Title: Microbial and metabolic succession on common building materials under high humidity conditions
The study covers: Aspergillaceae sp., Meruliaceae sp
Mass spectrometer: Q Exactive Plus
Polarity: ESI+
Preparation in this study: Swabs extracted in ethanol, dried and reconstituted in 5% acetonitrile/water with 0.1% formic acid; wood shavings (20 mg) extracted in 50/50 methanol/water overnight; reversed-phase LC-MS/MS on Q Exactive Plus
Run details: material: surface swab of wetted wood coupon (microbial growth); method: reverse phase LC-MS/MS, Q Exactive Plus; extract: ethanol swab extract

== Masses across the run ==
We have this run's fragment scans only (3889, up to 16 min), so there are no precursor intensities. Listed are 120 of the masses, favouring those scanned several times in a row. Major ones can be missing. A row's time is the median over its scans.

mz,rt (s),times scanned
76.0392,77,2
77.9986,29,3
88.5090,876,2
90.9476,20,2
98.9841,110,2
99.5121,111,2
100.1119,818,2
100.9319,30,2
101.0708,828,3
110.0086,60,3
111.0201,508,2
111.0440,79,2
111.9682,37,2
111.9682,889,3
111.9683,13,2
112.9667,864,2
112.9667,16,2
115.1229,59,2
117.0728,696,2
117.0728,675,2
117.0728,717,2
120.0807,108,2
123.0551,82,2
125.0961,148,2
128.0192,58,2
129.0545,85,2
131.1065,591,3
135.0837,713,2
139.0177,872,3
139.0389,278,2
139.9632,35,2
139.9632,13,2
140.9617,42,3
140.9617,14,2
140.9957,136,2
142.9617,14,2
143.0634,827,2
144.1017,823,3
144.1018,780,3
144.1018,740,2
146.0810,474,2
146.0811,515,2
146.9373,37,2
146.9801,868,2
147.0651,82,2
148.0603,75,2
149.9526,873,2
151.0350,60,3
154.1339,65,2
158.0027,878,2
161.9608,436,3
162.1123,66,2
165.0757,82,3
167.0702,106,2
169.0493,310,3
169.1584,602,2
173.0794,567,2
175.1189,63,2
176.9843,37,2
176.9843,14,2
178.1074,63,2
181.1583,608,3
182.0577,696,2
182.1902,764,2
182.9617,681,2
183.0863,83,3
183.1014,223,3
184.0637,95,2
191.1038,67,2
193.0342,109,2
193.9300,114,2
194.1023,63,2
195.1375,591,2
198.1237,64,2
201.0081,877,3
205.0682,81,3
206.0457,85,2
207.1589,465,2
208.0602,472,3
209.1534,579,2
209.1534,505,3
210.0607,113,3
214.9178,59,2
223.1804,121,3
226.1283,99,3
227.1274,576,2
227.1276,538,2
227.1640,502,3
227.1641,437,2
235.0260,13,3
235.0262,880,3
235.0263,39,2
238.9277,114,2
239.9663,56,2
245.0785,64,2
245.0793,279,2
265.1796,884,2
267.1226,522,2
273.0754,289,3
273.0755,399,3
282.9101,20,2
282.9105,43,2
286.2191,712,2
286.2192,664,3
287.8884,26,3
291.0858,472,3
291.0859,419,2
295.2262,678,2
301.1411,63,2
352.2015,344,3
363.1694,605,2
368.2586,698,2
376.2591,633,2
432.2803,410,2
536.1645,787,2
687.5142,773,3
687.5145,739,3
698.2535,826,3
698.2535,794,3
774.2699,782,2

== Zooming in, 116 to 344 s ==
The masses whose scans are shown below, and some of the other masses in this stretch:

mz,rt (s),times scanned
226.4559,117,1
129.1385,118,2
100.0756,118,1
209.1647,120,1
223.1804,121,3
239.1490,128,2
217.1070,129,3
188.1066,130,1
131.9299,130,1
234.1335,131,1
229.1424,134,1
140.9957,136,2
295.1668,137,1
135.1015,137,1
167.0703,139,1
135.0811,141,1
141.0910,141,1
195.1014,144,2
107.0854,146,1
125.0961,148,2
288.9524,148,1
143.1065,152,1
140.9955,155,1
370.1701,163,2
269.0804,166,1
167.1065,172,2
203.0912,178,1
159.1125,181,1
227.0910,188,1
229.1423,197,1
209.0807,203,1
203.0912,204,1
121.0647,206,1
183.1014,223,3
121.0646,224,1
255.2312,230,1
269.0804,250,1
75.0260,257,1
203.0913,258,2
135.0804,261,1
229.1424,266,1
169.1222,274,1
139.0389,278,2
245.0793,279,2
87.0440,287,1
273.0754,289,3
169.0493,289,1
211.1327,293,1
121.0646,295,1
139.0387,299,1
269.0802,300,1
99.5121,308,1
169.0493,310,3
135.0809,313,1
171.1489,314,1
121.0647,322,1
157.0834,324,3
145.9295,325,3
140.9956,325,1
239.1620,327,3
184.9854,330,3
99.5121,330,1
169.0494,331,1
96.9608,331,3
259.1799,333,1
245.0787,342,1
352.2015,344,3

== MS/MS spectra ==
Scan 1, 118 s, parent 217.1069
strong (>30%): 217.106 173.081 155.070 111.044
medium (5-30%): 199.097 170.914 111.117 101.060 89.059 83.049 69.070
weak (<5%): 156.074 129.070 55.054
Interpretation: The ion is C10H17O5+.
Peak assignments: 55.054 C4H7+; 69.070 C5H9+; 83.049 C5H7O+; 89.059 C4H9O2+; 101.060 C5H9O2+; 111.044 C6H7O2+; 111.117 C8H15+; 155.070 C8H11O3+; 173.081 C8H13O4+; 199.097 C10H15O4+; 217.106 C10H17O5+ (precursor)

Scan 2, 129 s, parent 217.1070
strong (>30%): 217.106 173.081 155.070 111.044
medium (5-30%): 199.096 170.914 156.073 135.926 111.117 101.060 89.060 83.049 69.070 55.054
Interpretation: The ion is C10H17O5+.
Peak assignments: 55.054 C4H7+; 69.070 C5H9+; 83.049 C5H7O+; 89.060 C4H9O2+; 101.060 C5H9O2+; 111.044 C6H7O2+; 111.117 C8H15+; 155.070 C8H11O3+; 173.081 C8H13O4+; 199.096 C10H15O4+; 217.106 C10H17O5+ (precursor)

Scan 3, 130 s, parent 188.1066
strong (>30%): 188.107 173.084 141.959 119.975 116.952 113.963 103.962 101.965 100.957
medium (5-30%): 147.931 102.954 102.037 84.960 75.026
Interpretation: Ion formula probably C12H14NO+. This spectrum alone may not be enough to confirm it. Much of the strong signal is not assigned to this ion.

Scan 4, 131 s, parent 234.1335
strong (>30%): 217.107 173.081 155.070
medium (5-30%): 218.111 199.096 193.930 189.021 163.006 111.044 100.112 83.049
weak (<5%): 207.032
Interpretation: The ion is C10H20NO5+.
Peak assignments: 83.049 C5H7O+; 111.044 C6H7O2+; 155.070 C8H11O3+; 173.081 C8H13O4+; 199.096 C10H15O4+; 217.107 C10H17O5+

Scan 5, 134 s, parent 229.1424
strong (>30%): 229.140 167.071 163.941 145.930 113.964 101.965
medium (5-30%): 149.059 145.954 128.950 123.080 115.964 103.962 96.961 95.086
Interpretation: Low-mass fragments fit 95.086 C7H11+. Formula: undetermined. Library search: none.

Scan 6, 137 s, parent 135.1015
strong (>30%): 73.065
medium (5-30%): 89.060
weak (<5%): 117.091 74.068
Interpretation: The ion is C6H15O3+. Likely class: Organooxygen compounds.
Peak assignments: 73.065 C4H9O+; 89.060 C4H9O2+

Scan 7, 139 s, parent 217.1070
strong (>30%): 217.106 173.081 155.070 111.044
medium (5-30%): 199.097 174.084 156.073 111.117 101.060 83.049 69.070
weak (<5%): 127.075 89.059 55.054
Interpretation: The ion is C10H17O5+.
Peak assignments: 55.054 C4H7+; 69.070 C5H9+; 83.049 C5H7O+; 89.059 C4H9O2+; 101.060 C5H9O2+; 111.044 C6H7O2+; 111.117 C8H15+; 127.075 C7H11O2+; 155.070 C8H11O3+; 173.081 C8H13O4+; 199.097 C10H15O4+; 217.106 C10H17O5+ (precursor)

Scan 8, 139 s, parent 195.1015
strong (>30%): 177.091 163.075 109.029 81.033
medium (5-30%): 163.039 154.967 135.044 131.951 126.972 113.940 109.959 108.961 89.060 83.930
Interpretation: Likely formula C11H14O3 ([M+H]+, ion C11H15O3+).
Peak assignments: 81.033 C5H5O+; 109.029 C6H5O2+; 135.044 C8H7O2+; 163.075 C10H11O2+; 177.091 C11H13O2+

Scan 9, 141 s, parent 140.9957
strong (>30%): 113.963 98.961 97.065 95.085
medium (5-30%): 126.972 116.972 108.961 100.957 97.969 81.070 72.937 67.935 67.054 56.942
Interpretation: Reads as inorganic or metal-containing ion.

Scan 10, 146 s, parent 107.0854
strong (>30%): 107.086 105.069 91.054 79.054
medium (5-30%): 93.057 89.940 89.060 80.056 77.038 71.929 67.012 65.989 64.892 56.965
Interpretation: The ion is C8H11+.
Peak assignments: 77.038 C6H5+; 79.054 C6H7+; 91.054 C7H7+; 107.086 C8H11+ (precursor)
Possible structures for C8H12O [M+H-H2O]+ (probability): 2,5-dimethylcyclohexa-2,4-dien-1-ol, CC1=CC=C(C)C(O)C1 0.07; 1,5-dimethylcyclohexa-2,4-dien-1-ol, CC1=CC=CC(C)(O)C1 0.06; 1,4-dimethylcyclohexa-2,4-dien-1-ol, CC1=CCC(C)(O)C=C1 0.05; other 0.82

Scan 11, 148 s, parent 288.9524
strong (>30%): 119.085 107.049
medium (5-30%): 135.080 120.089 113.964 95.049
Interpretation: Formula: undetermined. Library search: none.

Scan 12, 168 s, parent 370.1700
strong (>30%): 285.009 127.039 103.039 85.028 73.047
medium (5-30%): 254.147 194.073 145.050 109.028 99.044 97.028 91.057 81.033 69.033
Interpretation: Likely formula C14H24O10 ([M+NH4]+, ion C14H28NO10+).
Peak assignments: 69.033 C4H5O+; 81.033 C5H5O+; 85.028 C4H5O2+; 97.028 C5H5O2+; 99.044 C5H7O2+; 103.039 C4H7O3+; 109.028 C6H5O2+; 127.039 C6H7O3+; 145.050 C6H9O4+
Possible structures for C14H24O10 [M+NH4]+ (probability): CCOC1OC(COC(=O)CC(C)(O)CC(=O)O)C(O)C(O)C1O 0.22; CCOC1OC(CO)C(OC(=O)CC(C)(O)CC(=O)O)C(O)C1O 0.07; other 0.71

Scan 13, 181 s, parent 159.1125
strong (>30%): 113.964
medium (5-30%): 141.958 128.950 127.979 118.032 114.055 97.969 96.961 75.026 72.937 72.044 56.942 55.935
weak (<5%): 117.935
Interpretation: Ion formula probably C7H15N2O2+. This spectrum alone may not be enough to confirm it. Much of the strong signal is not assigned to this ion.

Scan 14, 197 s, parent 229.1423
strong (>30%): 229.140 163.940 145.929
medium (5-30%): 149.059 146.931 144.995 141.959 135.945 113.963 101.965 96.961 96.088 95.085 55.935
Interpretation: Low-mass fragments fit 95.085 C7H11+. Formula: undetermined. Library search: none.

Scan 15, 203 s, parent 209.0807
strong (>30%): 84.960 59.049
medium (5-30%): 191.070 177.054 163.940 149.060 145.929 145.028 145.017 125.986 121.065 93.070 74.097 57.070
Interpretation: The ion is C11H13O4+.
Peak assignments: 57.070 C4H9+; 59.049 C3H7O+; 93.070 C7H9+; 121.065 C8H9O+; 145.028 C9H5O2+; 149.060 C9H9O2+; 177.054 C10H9O3+; 191.070 C11H11O3+
Possible structures for C11H12O4 [M+H]+ (probability): Sinapaldehyde, COc1cc(C=CC=O)cc(OC)c1O 0.19; Methyl ferulate, COC(=O)C=Cc1ccc(O)c(OC)c1 0.06; other 0.75

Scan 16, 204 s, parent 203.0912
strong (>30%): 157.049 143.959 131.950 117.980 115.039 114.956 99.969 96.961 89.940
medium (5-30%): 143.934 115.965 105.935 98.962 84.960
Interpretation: Reads as inorganic or metal-containing ion.

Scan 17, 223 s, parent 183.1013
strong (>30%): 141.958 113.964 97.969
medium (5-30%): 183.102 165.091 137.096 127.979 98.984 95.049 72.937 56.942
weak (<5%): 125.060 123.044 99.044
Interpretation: Ion formula probably C10H15O3+. This spectrum alone may not be enough to confirm it. Much of the strong signal is not assigned to this ion.

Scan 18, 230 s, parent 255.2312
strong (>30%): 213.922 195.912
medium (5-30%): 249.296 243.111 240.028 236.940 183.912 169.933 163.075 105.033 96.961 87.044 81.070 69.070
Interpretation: Reads as inorganic or metal-containing ion.

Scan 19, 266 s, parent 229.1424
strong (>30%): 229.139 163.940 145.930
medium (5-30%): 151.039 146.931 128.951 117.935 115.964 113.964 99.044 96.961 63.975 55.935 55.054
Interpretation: Reads as inorganic or metal-containing ion.

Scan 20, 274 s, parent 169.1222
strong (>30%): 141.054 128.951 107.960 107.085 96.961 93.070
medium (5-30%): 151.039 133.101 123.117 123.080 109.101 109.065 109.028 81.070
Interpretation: Likely formula C10H16O2 ([M+H]+, ion C10H17O2+).
Peak assignments: 81.070 C6H9+; 93.070 C7H9+; 107.085 C8H11+; 109.065 C7H9O+; 109.101 C8H13+; 123.080 C8H11O+; 123.117 C9H15+; 133.101 C10H13+

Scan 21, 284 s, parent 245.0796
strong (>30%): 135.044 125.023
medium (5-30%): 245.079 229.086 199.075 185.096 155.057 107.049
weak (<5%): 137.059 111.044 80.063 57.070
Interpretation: Ion formula probably C14H13O4+. This scan alone may not settle the call.
Peak assignments: 107.049 C7H7O+; 111.044 C6H7O2+; 125.023 C6H5O3+; 135.044 C8H7O2+; 137.059 C8H9O2+; 199.075 C13H11O2+; 245.079 C14H13O4+ (precursor)
Possible structures for C14H12O4 [M+H]+ (probability): piceatannol, Oc1cc(O)cc(C=Cc2ccc(O)c(O)c2)c1 0.26; Oxyresveratrol, Oc1cc(O)cc(C=Cc2ccc(O)cc2O)c1 0.03; other 0.71

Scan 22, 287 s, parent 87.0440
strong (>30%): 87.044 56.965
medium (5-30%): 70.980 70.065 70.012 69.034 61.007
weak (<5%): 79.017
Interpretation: Low-mass fragments fit 69.034 C4H5O+. Formula: undetermined. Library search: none.

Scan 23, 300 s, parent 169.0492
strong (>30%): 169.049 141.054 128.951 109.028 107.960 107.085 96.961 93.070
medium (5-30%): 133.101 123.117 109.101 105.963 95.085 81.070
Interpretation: Likely formula C8H8O4 ([M+H]+, ion C8H9O4+). Much of the strong signal is not assigned to this ion.

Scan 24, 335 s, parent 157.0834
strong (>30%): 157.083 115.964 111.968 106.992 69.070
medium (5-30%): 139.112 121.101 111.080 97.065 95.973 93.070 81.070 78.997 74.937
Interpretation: Ion formula probably C6H14NaO3+. Another ion of the same compound would help confirm this. Much of the strong signal is not assigned to this ion.

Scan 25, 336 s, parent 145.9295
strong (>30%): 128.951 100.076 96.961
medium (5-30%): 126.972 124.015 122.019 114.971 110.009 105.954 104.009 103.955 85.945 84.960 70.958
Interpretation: Likely iron adduct ion: FeC2H2O4+.

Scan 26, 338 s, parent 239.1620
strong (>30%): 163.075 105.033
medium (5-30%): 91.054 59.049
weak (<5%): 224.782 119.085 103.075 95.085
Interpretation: Ion formula probably C12H24NaO3+. This spectrum alone may not be enough to confirm it.

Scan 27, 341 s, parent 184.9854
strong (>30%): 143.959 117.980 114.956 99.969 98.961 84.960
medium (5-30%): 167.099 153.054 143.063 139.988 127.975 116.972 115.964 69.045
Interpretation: Reads as inorganic or metal-containing ion.

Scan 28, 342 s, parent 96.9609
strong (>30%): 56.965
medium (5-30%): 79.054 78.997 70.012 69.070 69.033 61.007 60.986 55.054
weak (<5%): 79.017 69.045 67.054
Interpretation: Formula: undetermined. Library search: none.

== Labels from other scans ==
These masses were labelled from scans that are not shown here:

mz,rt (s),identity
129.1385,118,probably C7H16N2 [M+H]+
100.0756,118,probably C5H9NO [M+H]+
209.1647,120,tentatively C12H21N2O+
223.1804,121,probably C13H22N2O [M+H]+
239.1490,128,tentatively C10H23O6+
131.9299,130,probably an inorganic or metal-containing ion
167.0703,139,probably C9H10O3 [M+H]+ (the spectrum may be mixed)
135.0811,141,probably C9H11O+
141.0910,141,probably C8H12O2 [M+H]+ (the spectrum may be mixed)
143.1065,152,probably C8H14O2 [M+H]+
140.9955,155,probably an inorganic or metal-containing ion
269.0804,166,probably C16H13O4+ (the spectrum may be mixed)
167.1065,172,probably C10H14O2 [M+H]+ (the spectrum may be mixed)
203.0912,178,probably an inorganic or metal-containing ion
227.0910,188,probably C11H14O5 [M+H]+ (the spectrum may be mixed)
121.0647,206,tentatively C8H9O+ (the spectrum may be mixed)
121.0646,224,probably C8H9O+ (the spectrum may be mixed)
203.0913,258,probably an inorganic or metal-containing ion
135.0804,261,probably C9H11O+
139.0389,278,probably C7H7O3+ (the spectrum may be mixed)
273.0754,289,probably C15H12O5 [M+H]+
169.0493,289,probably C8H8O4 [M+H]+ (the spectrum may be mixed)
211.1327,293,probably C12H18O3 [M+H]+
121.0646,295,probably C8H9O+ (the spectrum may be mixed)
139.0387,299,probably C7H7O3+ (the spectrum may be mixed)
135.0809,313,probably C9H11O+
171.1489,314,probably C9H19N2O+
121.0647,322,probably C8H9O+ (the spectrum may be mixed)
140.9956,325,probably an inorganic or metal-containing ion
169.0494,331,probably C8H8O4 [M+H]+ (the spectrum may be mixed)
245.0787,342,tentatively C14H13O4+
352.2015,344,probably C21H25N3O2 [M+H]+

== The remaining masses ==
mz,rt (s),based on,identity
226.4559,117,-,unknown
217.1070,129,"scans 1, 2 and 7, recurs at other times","C10H17O5+ (perhaps background, or a peak's tail)"
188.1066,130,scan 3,tentatively C12H14NO+ (the spectrum may be mixed)
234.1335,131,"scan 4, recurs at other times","C10H20NO5+ (perhaps background, or a peak's tail)"
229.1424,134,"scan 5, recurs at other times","unknown (perhaps background, or a peak's tail)"
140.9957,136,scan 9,probably an inorganic or metal-containing ion
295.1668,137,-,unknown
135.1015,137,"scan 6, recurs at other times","C6H15O3+ (perhaps background, or a peak's tail)"
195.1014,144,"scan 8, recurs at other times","probably C11H14O3 [M+H]+ (perhaps background, or a peak's tail)"
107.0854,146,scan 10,C8H11+
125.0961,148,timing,probably [M+H-H2O]+ of the molecule that gives 143.1065 (C8H14O2)
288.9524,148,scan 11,unknown
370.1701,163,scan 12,probably C14H24O10 [M+NH4]+
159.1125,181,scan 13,tentatively C7H15N2O2+ (the spectrum may be mixed)
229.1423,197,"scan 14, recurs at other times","unknown (perhaps background, or a peak's tail)"
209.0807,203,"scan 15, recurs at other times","C11H13O4+ (perhaps background, or a peak's tail)"
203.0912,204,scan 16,probably an inorganic or metal-containing ion
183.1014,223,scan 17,tentatively C10H15O3+ (the spectrum may be mixed)
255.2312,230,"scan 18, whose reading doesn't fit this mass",unknown
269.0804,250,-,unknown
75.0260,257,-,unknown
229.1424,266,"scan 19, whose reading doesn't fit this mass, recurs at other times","unknown (perhaps background, or a peak's tail)"
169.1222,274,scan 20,probably C10H16O2 [M+H]+
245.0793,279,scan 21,tentatively C14H13O4+
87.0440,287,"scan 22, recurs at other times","unknown (perhaps background, or a peak's tail)"
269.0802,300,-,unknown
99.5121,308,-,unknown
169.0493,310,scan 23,probably C8H8O4 [M+H]+ (the spectrum may be mixed)
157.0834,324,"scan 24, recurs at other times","tentatively C6H14NaO3+ (the spectrum may be mixed) (perhaps background, or a peak's tail)"
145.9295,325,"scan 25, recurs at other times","probably an iron adduct ion (perhaps background, or a peak's tail)"
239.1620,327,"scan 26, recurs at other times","tentatively C12H24NaO3+ (perhaps background, or a peak's tail)"
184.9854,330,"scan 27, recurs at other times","probably an inorganic or metal-containing ion (perhaps background, or a peak's tail)"
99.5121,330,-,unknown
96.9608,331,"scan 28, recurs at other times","unknown (perhaps background, or a peak's tail)"
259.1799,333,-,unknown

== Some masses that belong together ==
- At 152 s, 2 masses probably come from one molecule, C8H14O2: 143.1065 [M+H]+ and 125.0961 [M+H-H2O]+.